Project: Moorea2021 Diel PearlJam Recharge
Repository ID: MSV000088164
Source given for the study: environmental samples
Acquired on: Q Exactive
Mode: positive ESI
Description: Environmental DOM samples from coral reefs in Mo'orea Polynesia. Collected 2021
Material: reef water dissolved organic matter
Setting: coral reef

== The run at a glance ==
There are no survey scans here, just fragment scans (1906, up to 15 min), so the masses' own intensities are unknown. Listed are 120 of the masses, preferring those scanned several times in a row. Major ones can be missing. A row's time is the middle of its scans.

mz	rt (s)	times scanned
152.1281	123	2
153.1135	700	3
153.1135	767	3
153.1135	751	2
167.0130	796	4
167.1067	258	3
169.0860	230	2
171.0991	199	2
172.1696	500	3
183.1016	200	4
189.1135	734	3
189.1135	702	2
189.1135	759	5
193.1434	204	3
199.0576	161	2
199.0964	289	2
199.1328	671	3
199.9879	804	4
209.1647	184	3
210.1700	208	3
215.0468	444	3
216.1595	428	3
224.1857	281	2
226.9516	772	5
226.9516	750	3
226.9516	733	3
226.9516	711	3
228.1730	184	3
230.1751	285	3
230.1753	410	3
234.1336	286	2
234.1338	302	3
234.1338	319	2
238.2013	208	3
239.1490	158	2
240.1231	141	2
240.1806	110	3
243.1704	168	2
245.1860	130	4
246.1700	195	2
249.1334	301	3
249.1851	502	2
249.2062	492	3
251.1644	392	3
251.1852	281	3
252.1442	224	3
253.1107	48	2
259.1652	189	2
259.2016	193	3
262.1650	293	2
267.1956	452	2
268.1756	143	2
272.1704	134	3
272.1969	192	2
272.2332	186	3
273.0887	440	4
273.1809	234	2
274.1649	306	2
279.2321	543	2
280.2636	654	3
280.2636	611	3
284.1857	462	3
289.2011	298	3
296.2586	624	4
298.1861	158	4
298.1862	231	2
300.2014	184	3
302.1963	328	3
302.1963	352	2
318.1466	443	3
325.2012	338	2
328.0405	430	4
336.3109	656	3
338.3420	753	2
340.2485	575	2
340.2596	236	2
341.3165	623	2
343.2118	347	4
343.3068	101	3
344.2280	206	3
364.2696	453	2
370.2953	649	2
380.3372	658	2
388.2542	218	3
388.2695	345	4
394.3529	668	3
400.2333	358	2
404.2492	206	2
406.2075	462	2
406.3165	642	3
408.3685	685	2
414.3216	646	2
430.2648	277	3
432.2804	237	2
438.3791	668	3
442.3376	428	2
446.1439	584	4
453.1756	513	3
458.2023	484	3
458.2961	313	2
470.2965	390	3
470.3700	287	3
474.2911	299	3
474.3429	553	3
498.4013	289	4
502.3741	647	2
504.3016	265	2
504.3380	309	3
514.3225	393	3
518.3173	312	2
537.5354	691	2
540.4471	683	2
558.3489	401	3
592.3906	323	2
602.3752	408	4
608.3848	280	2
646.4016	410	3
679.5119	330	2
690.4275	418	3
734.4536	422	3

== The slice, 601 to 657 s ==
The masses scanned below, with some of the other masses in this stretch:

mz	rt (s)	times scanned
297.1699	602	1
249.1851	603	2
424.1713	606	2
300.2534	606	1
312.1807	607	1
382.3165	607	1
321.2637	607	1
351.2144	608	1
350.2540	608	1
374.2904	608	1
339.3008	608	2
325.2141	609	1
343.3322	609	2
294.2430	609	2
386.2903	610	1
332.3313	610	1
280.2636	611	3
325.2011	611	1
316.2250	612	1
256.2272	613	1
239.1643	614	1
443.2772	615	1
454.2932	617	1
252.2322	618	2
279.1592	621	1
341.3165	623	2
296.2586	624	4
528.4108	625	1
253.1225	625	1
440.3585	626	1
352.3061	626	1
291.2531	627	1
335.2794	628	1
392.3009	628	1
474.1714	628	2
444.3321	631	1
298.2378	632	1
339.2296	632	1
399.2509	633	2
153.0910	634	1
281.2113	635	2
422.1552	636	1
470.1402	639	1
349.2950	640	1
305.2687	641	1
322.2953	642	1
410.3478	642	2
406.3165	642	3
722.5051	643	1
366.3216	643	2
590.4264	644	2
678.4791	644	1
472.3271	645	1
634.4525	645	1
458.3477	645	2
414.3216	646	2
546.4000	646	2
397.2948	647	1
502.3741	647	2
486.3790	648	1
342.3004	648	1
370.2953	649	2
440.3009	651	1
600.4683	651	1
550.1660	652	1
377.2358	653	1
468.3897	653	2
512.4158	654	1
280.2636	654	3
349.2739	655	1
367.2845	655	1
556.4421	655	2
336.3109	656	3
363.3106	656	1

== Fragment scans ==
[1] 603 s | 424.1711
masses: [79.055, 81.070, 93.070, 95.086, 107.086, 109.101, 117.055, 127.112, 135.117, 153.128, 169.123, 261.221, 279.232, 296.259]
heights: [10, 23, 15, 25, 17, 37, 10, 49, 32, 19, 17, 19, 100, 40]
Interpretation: Small ions: 169.123 C10H17O2+, 153.128 C10H17O+, 135.117 C10H15+, 127.112 C8H15O+, 117.055 C5H9O3+, 109.101 C8H13+, 107.086 C8H11+, 95.086 C7H11+, 93.070 C7H9+, 81.070 C6H9+, 79.055 C6H7+.

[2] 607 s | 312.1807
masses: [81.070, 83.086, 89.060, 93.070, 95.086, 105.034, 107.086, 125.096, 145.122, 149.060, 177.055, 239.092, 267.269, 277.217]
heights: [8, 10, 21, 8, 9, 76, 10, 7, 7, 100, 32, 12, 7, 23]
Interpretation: Tentatively 2-(2-butoxyethoxy)ethyl 2-oxo-2-phenylacetate, CCCCOCCOCCOC(=O)C(=O)c1ccccc1 (C16H22O5, [M+NH4]+). Class: Benzene and substituted derivatives.
Annotated peaks:
239.092 C12H15O5+ (C4H11N lost)
149.060 C9H9O2+
145.122 C8H17O2+
125.096 C8H13O+
107.086 C8H11+
105.034 C7H5O+
95.086 C7H11+
93.070 C7H9+
89.060 C4H9O2+
83.086 C6H11+
81.070 C6H9+
Structure candidates for C16H22O5 [M+NH4]+, most likely first:
0.59 2-(2-butoxyethoxy)ethyl 2-oxo-2-phenylacetate, CCCCOCCOCCOC(=O)C(=O)c1ccccc1
0.41 not listed

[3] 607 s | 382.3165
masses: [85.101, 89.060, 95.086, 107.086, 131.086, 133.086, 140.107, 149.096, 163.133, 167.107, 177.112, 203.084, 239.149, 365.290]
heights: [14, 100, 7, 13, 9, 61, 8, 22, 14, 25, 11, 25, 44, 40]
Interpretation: Tentatively 3,6,9,12,15-Pentaoxatetracosan-1-ol, CCCCCCCCCOCCOCCOCCOCCOCCO or a related isomer (C19H40O6, [M+NH4]+). Class: Organooxygen compounds.
Annotated peaks:
365.290 C19H41O6+ (NH3 lost)
239.149 C10H23O6+
177.112 C8H17O4+
167.107 C10H15O2+
163.133 C8H19O3+
149.096 C10H13O+
133.086 C6H13O3+
131.086 C10H11+
107.086 C8H11+
95.086 C7H11+
89.060 C4H9O2+
85.101 C6H13+
Structure candidates for C19H40O6 [M+NH4]+, most likely first:
0.18 3,6,9,12,15-Pentaoxatetracosan-1-ol, CCCCCCCCCOCCOCCOCCOCCOCCO
0.82 not listed

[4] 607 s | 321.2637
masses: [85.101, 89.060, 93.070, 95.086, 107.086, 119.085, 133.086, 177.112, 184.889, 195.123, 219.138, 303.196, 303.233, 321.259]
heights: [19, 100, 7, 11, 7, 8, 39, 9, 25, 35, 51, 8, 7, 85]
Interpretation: Small ions: 133.086 C6H13O3+, 119.085 C9H11+, 107.086 C8H11+, 95.086 C7H11+, 93.070 C7H9+, 89.060 C4H9O2+, 85.101 C6H13+.

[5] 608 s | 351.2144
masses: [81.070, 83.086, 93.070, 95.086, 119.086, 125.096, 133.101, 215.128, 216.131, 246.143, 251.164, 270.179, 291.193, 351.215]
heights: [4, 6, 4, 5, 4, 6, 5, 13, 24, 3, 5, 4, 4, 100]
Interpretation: Likely formula C18H32O5 ([M+Na]+, ion C18H32NaO5+). This ion alone may not settle the call.
Annotated peaks:
351.215 C18H32NaO5+ precursor
291.193 C16H28NaO3+ (C2H4O2 lost)
251.164 C15H23O3+
215.128 C11H19O4+
133.101 C10H13+
125.096 C8H13O+
119.086 C9H11+
95.086 C7H11+
93.070 C7H9+
83.086 C6H11+
81.070 C6H9+

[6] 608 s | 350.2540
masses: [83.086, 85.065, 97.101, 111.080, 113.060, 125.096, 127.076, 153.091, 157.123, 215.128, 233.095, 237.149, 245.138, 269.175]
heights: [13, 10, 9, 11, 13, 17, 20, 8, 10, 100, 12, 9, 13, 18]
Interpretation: Likely formula C17H32O6 ([M+NH4]+, ion C17H36NO6+).

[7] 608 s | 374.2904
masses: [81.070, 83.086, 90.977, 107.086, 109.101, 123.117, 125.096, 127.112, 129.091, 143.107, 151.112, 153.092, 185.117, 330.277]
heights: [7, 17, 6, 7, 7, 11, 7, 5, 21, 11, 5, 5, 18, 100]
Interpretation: Best ion formula, uncertain: C20H40NO5+.
Annotated peaks:
185.117 C10H17O3+
153.092 C9H13O2+
151.112 C10H15O+
143.107 C8H15O2+
129.091 C7H13O2+
127.112 C8H15O+
125.096 C8H13O+
123.117 C9H15+
109.101 C8H13+
107.086 C8H11+
83.086 C6H11+
81.070 C6H9+

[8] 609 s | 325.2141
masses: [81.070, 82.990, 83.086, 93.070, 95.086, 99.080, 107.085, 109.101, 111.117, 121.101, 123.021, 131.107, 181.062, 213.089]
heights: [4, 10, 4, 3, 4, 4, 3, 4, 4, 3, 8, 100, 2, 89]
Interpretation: Best ion formula, uncertain: C15H34O5P+.
Annotated peaks:
213.089 C7H18O5P+
131.107 C7H15O2+
123.021 C3H8O3P+
83.086 C6H11+
82.990 H4O3P+
81.070 C6H9+

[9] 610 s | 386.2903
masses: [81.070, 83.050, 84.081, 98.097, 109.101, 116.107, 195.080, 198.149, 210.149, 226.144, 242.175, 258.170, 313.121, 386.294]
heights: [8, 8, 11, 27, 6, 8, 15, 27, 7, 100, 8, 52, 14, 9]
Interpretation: Likely formula C21H39NO5 ([M+H]+, ion C21H40NO5+).
Annotated peaks:
386.294 C21H40NO5+ precursor
258.170 C13H24NO4+
242.175 C13H24NO3+
226.144 C12H20NO3+
210.149 C12H20NO2+
198.149 C11H20NO2+
116.107 C6H14NO+
109.101 C8H13+
98.097 C6H12N+
84.081 C5H10N+
83.050 C5H7O+
81.070 C6H9+

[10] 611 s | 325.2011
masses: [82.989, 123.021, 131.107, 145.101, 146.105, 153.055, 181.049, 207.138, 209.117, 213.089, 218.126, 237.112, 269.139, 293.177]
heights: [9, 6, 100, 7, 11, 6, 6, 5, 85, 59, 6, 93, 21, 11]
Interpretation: Likely formula C18H28O5 ([M+H]+, ion C18H29O5+).
Annotated peaks:
269.139 C14H21O5+ (C4H8 lost)
237.112 C13H17O4+ (C5H12O lost)
209.117 C12H17O3+
207.138 C13H19O2+
181.049 C9H9O4+
153.055 C8H9O3+
145.101 C11H13+
131.107 C7H15O2+

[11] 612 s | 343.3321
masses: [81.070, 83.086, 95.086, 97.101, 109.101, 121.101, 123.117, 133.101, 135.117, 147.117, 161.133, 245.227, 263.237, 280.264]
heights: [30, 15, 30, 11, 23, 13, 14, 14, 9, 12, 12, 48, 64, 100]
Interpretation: Formula candidates: C20H43N2O2+ 0.47. Small ions: 135.117 C10H15+, 133.101 C10H13+, 123.117 C9H15+, 121.101 C9H13+, 109.101 C8H13+, 97.101 C7H13+, 95.086 C7H11+, 83.086 C6H11+, 81.070 C6H9+.

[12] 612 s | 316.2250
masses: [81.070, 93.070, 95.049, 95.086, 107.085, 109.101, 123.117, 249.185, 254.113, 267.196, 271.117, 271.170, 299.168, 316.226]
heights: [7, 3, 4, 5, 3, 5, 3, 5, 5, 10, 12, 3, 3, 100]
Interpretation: The ion is C18H31NNaO2+. This ion alone may not settle the call.
Annotated peaks:
316.226 C18H31NNaO2+ precursor
249.185 C16H25O2+ (C2H6NNa lost)
123.117 C9H15+
109.101 C8H13+
107.085 C8H11+
95.086 C7H11+
95.049 C6H7O+
93.070 C7H9+
81.070 C6H9+

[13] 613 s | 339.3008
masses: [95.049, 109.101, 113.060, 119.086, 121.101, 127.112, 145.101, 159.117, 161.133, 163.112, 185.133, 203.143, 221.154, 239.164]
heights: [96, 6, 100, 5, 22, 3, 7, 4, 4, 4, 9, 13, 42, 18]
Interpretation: Best ion formula, uncertain: C20H39N2O2+. This ion alone may not settle the call.
Annotated peaks:
185.133 C14H17+
161.133 C12H17+
159.117 C12H15+
145.101 C11H13+
121.101 C9H13+
119.086 C9H11+
113.060 C6H9O2+
109.101 C8H13+
95.049 C6H7O+

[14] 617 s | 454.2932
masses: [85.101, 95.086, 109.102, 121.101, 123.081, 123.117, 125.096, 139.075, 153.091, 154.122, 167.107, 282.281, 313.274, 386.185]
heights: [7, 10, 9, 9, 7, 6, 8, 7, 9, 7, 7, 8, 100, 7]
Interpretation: LPE 16:0, C21H44NO7P, [M+H]+; lysophosphatidylethanolamine by its class-specific fragments.
Annotated peaks:
313.274 C19H37O3+
167.107 C10H15O2+
154.122 C9H16NO+
153.091 C9H13O2+
139.075 C8H11O2+
125.096 C8H13O+
123.117 C9H15+
123.081 C8H11O+
121.101 C9H13+
109.102 C8H13+
95.086 C7H11+
85.101 C6H13+

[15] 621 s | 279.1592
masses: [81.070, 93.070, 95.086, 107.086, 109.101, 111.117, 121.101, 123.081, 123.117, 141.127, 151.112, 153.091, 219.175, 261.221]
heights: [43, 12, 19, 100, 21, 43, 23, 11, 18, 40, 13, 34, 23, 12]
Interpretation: Likely formula C16H22O4 ([M+H]+, ion C16H23O4+).
Annotated peaks:
153.091 C9H13O2+
151.112 C10H15O+
141.127 C9H17O+
123.117 C9H15+
123.081 C8H11O+
121.101 C9H13+
111.117 C8H15+
109.101 C8H13+
107.086 C8H11+
95.086 C7H11+
93.070 C7H9+
81.070 C6H9+

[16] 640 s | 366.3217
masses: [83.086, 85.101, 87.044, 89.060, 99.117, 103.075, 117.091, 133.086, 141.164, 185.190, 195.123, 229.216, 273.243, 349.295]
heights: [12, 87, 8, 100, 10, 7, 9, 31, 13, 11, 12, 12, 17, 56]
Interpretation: Likely formula C19H40O5 ([M+NH4]+, ion C19H44NO5+). Class: Organooxygen compounds.
Annotated peaks:
349.295 C19H41O5+ (NH3 lost)
273.243 C16H33O3+
195.123 C8H19O5+
185.190 C12H25O+
141.164 C10H21+
117.091 C6H13O2+
103.075 C5H11O2+
99.117 C7H15+
87.044 C4H7O2+
85.101 C6H13+
83.086 C6H11+

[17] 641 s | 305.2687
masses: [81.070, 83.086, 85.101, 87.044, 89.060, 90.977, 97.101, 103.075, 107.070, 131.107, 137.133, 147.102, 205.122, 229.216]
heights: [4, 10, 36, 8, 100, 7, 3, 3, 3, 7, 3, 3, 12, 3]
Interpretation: Likely formula C17H36O4 ([M+H]+, ion C17H37O4+). Class: Organooxygen compounds.
Annotated peaks:
131.107 C7H15O2+
87.044 C4H7O2+
85.101 C6H13+
83.086 C6H11+
81.070 C6H9+
Structure candidates for C17H36O4 [M+H]+, most likely first:
0.17 CCCCCCCCCCOCCOCCOCC(C)O (in silico)
0.03 CCCCCCCCCCOCCOCCOCCCO (in silico)
0.80 not listed

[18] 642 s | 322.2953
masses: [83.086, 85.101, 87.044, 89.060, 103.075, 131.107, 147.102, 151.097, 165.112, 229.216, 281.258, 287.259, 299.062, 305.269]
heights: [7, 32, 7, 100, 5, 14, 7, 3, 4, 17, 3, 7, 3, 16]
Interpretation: Appears at about the same time as scan 17, and the two masses fit one molecule, C17H36O4, as [M+H]+ there and [M+NH4]+ here. So this ion is probably C17H40NO4+.
Annotated peaks:
305.269 C17H37O4+ (NH3 lost)
287.259 C17H35O3+ (H2O + NH3 lost)
229.216 C14H29O2+
147.102 C7H15O3+
131.107 C7H15O2+
103.075 C5H11O2+
87.044 C4H7O2+
85.101 C6H13+
83.086 C6H11+
Structure candidates for C17H36O4 [M+NH4]+, most likely first:
0.16 CCCCCCCCCCOCCOCCOCC(C)O (in silico)
0.84 not listed

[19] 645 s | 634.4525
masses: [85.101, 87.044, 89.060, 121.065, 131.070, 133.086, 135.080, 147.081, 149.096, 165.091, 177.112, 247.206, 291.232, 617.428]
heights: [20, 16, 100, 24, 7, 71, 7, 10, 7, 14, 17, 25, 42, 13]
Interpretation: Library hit: Nonoxynol-9; C33H60O10; [M+NH4]+; CCCCCCCCCc1ccc(OCCOCCOCCOCCOCCOCCOCCOCCOCCO)cc1. Class: Phenol ethers.
Annotated peaks:
617.428 C33H61O10+ (NH3 lost)
291.232 C19H31O2+ from *CCOCCOc1ccc(CCCCCCCCC)cc1
247.206 C17H27O+ from *CCOc1ccc(CCCCCCCCC)cc1
177.112 C8H17O4+ from *CCOCCOCCOCCO
165.091 C10H13O2+
149.096 C10H13O+
147.081 C10H11O+
135.080 C9H11O+
133.086 C6H13O3+ from *CCOCCOCCO
131.070 C6H11O3+
121.065 C8H9O+
89.060 C4H9O2+ from *CCOCCO
87.044 C4H7O2+
85.101 C6H13+ from *CCCCCC

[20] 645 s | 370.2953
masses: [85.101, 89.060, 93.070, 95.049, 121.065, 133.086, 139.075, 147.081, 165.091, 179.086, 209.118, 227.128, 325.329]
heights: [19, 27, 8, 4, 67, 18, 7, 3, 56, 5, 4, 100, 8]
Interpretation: Likely formula C21H36O4 ([M+NH4]+, ion C21H40NO4+). Class: Phenol ethers.
Annotated peaks:
227.128 C12H19O4+
165.091 C10H13O2+
139.075 C8H11O2+
121.065 C8H9O+
95.049 C6H7O+
93.070 C7H9+
85.101 C6H13+
Structure candidates for C21H36O4 [M+NH4]+, most likely first:
0.29 CCCCCCC(C)(C)c1ccc(OCCOCCOCCO)cc1
0.71 not listed

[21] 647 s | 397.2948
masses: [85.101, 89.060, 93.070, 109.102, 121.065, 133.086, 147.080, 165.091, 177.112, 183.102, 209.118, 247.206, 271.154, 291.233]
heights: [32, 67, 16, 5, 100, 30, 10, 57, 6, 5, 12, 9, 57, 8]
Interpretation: The ion is C23H41O5+.
Annotated peaks:
291.233 C19H31O2+
271.154 C14H23O5+
247.206 C17H27O+
209.118 C12H17O3+
183.102 C10H15O3+
165.091 C10H13O2+
147.080 C10H11O+
121.065 C8H9O+
109.102 C8H13+
93.070 C7H9+
85.101 C6H13+

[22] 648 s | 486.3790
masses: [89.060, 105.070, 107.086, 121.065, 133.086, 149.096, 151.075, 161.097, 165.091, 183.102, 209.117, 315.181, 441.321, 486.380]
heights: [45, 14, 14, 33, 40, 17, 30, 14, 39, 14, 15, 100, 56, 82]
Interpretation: Likely formula C27H48O6 ([M+NH4]+, ion C27H52NO6+).
Annotated peaks:
486.380 C27H52NO6+ precursor
441.321 C25H45O6+ (C2H7N lost)
315.181 C16H27O6+
209.117 C12H17O3+
183.102 C10H15O3+
165.091 C10H13O2+
161.097 C11H13O+
151.075 C9H11O2+
149.096 C10H13O+
121.065 C8H9O+
107.086 C8H11+
105.070 C8H9+

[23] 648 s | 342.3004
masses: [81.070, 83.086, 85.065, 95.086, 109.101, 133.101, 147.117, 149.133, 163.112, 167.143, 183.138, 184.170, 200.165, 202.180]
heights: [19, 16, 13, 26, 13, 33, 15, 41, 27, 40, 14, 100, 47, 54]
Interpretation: The ion is C20H40NO3+.
Annotated peaks:
202.180 C11H24NO2+
200.165 C11H22NO2+
184.170 C11H22NO+
183.138 C11H19O2+
167.143 C11H19O+
163.112 C11H15O+
149.133 C11H17+
147.117 C11H15+
133.101 C10H13+
109.101 C8H13+
95.086 C7H11+
85.065 C5H9O+
83.086 C6H11+
81.070 C6H9+

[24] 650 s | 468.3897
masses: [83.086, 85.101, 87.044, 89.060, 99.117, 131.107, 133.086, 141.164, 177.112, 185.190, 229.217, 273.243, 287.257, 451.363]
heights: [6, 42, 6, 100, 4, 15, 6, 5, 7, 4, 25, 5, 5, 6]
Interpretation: Likely formula C24H50O7 ([M+NH4]+, ion C24H54NO7+). Class: Organooxygen compounds.
Annotated peaks:
451.363 C24H51O7+ (NH3 lost)
229.217 C14H29O2+
141.164 C10H21+
131.107 C7H15O2+
99.117 C7H15+
87.044 C4H7O2+
85.101 C6H13+
83.086 C6H11+

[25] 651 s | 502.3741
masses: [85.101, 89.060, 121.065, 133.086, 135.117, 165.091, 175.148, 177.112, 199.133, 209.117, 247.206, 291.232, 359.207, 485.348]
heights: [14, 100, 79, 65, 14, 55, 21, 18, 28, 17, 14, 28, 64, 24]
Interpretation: The ion is C27H52NO7+. Class: Benzene and substituted derivatives.
Annotated peaks:
485.348 C27H49O7+ (NH3 lost)
359.207 C18H31O7+
247.206 C17H27O+
209.117 C12H17O3+
199.133 C11H19O3+
175.148 C13H19+
165.091 C10H13O2+
135.117 C10H15+
121.065 C8H9O+
85.101 C6H13+

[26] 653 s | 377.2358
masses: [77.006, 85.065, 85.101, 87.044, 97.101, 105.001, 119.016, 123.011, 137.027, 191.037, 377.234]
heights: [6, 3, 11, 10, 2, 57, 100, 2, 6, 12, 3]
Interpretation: Likely formula C19H36O5S ([M+H]+, ion C19H37O5S+). Class: Carboxylic acids and derivatives.
Annotated peaks:
377.234 C19H37O5S+ precursor
191.037 C7H11O4S+
137.027 C4H9O3S+
119.016 C4H7O2S+
105.001 C3H5O2S+
87.044 C4H7O2+
85.101 C6H13+
77.006 C2H5OS+

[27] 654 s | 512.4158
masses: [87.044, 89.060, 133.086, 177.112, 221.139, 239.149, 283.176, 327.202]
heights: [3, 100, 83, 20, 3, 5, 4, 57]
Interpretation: Likely formula C26H54O8 ([M+NH4]+, ion C26H58NO8+). Class: Organooxygen compounds.
Annotated peaks:
327.202 C14H31O8+
283.176 C12H27O7+
239.149 C10H23O6+
177.112 C8H17O4+
133.086 C6H13O3+
89.060 C4H9O2+

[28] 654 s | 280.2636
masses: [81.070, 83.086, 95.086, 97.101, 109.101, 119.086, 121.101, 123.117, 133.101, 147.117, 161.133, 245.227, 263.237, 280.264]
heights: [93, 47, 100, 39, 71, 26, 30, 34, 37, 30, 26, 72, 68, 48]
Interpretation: The ion is C18H34NO+. Class: Fatty Acyls.
Annotated peaks:
280.264 C18H34NO+ precursor
263.237 C18H31O+ (NH3 lost)
245.227 C18H29+ (H2O + NH3 lost)
147.117 C11H15+
133.101 C10H13+
123.117 C9H15+
121.101 C9H13+
119.086 C9H11+
109.101 C8H13+
97.101 C7H13+
95.086 C7H11+
83.086 C6H11+
81.070 C6H9+

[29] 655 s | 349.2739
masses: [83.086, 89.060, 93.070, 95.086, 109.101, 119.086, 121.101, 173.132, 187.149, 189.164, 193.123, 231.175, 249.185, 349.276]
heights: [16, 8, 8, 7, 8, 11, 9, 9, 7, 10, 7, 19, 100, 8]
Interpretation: The ion is C22H37O3+.
Annotated peaks:
349.276 C22H37O3+ precursor
249.185 C16H25O2+
231.175 C16H23O+
193.123 C12H17O2+
189.164 C14H21+
187.149 C14H19+
173.132 C13H17+
121.101 C9H13+
119.086 C9H11+
109.101 C8H13+
95.086 C7H11+
93.070 C7H9+
83.086 C6H11+

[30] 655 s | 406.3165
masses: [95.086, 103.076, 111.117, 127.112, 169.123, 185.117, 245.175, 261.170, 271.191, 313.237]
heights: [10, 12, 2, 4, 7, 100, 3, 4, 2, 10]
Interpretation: Likely formula C21H40O6 ([M+NH4]+, ion C21H44NO6+). Class: Fatty Acyls.
Annotated peaks:
313.237 C18H33O4+
185.117 C10H17O3+
169.123 C10H17O2+
127.112 C8H15O+
103.076 C5H11O2+
95.086 C7H11+

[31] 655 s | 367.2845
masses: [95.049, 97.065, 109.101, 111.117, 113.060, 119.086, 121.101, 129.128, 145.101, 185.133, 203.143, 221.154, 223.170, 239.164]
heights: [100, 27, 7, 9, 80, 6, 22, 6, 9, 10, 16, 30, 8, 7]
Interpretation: The ion is C22H39O4+.
Annotated peaks:
239.164 C14H23O3+
223.170 C14H23O2+
221.154 C14H21O2+
185.133 C14H17+
145.101 C11H13+
129.128 C8H17O+
121.101 C9H13+
119.086 C9H11+
113.060 C6H9O2+
111.117 C8H15+
109.101 C8H13+
97.065 C6H9O+
95.049 C6H7O+

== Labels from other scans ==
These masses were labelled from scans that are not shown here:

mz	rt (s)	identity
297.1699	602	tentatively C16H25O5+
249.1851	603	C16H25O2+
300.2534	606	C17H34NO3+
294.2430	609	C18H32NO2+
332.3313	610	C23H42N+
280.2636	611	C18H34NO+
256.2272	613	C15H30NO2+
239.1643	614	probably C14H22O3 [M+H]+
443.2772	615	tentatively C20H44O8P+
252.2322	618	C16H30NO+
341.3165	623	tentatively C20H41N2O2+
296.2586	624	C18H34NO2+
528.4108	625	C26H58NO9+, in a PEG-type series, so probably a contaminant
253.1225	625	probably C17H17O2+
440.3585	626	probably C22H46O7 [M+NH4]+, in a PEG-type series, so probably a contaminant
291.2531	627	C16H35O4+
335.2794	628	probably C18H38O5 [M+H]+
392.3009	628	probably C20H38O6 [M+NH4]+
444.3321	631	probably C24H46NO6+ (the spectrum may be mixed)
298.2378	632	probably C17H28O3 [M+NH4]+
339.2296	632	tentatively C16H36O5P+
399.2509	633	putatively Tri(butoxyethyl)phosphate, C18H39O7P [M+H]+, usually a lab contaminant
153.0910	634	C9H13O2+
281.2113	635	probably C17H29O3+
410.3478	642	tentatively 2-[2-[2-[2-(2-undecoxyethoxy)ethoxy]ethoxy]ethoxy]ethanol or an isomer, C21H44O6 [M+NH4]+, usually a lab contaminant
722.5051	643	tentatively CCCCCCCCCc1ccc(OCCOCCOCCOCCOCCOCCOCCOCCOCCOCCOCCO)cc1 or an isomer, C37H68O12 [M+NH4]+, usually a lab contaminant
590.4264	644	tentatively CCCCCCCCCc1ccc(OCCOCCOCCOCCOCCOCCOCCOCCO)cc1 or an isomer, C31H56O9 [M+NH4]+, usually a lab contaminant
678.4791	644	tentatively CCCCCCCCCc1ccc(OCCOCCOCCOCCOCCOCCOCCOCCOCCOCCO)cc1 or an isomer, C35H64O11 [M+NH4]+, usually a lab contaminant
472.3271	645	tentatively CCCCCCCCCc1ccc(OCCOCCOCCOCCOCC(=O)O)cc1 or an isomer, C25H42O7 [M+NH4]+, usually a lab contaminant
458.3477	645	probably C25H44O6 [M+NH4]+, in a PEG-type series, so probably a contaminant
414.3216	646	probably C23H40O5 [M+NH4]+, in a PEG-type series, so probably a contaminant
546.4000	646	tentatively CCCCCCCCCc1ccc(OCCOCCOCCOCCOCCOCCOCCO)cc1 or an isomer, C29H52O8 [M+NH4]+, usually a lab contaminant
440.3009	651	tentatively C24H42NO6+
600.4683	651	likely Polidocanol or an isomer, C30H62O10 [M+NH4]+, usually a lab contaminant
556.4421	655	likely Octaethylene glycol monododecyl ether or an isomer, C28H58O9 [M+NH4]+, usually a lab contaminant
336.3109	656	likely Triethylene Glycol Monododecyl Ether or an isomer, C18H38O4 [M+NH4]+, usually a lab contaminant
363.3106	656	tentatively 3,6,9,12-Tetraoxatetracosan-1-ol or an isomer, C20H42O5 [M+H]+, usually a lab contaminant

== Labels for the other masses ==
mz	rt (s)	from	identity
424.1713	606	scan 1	unknown
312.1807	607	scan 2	tentatively 2-(2-butoxyethoxy)ethyl 2-oxo-2-phenylacetate, C16H22O5 [M+NH4]+
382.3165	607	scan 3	tentatively 3,6,9,12,15-Pentaoxatetracosan-1-ol or an isomer, C19H40O6 [M+NH4]+, usually a lab contaminant
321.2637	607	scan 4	unknown
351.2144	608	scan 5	probably C18H32O5 [M+Na]+
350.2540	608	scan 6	probably C17H32O6 [M+NH4]+
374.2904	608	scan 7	tentatively C20H40NO5+
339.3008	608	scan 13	tentatively C20H39N2O2+
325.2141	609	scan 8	tentatively C15H34O5P+
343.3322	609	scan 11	unknown
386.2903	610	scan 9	probably C21H39NO5 [M+H]+
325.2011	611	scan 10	probably C18H28O5 [M+H]+
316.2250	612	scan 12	probably C18H31NNaO2+
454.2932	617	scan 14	LPE 16:0, C21H44NO7P [M+H]+
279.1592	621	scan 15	probably C16H22O4 [M+H]+
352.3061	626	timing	probably [M+NH4]+ of the molecule that gives 335.2794 (C18H38O5)
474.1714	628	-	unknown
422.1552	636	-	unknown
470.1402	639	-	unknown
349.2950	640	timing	probably [M+H]+ of the molecule that gives 366.3216 (C19H40O5), in a PEG-type series, so probably a contaminant
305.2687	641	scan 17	probably C17H36O4 [M+H]+
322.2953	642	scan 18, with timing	probably [M+NH4]+ of the molecule that gives 305.2687 (C17H36O4)
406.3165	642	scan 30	probably C21H40O6 [M+NH4]+
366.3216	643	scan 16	probably C19H40O5 [M+NH4]+, in a PEG-type series, so probably a contaminant
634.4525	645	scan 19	putatively Nonoxynol-9, C33H60O10 [M+NH4]+, usually a lab contaminant
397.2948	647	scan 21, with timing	probably [M+H]+ of the molecule that gives 414.3216 (C23H40O5), in a PEG-type series, so probably a contaminant
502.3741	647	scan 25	C27H52NO7+, in a PEG-type series, so probably a contaminant
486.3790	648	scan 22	probably C27H48O6 [M+NH4]+
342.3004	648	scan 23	C20H40NO3+
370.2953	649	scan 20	probably C21H36O4 [M+NH4]+, in a PEG-type series, so probably a contaminant
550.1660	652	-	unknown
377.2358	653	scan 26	probably C19H36O5S [M+H]+
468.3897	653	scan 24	probably C24H50O7 [M+NH4]+, in a PEG-type series, so probably a contaminant
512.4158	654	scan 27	probably C26H54O8 [M+NH4]+, in a PEG-type series, so probably a contaminant
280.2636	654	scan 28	C18H34NO+
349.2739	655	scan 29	C22H37O3+
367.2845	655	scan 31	C22H39O4+

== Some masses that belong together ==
- At 628 s, 2 masses probably come from one molecule, C18H38O5: 335.2794 [M+H]+ and 352.3061 [M+NH4]+.
- At 641 s, 2 masses probably come from one molecule, C17H36O4: 305.2687 [M+H]+ and 322.2953 [M+NH4]+.
- At 643 s, 2 masses probably come from one molecule, C19H40O5, in a PEG-type series, so probably a contaminant: 366.3216 [M+NH4]+ and 349.2950 [M+H]+.
- At 646 s, 2 masses probably come from one molecule, C23H40O5, in a PEG-type series, so probably a contaminant: 414.3216 [M+NH4]+ and 397.2948 [M+H]+.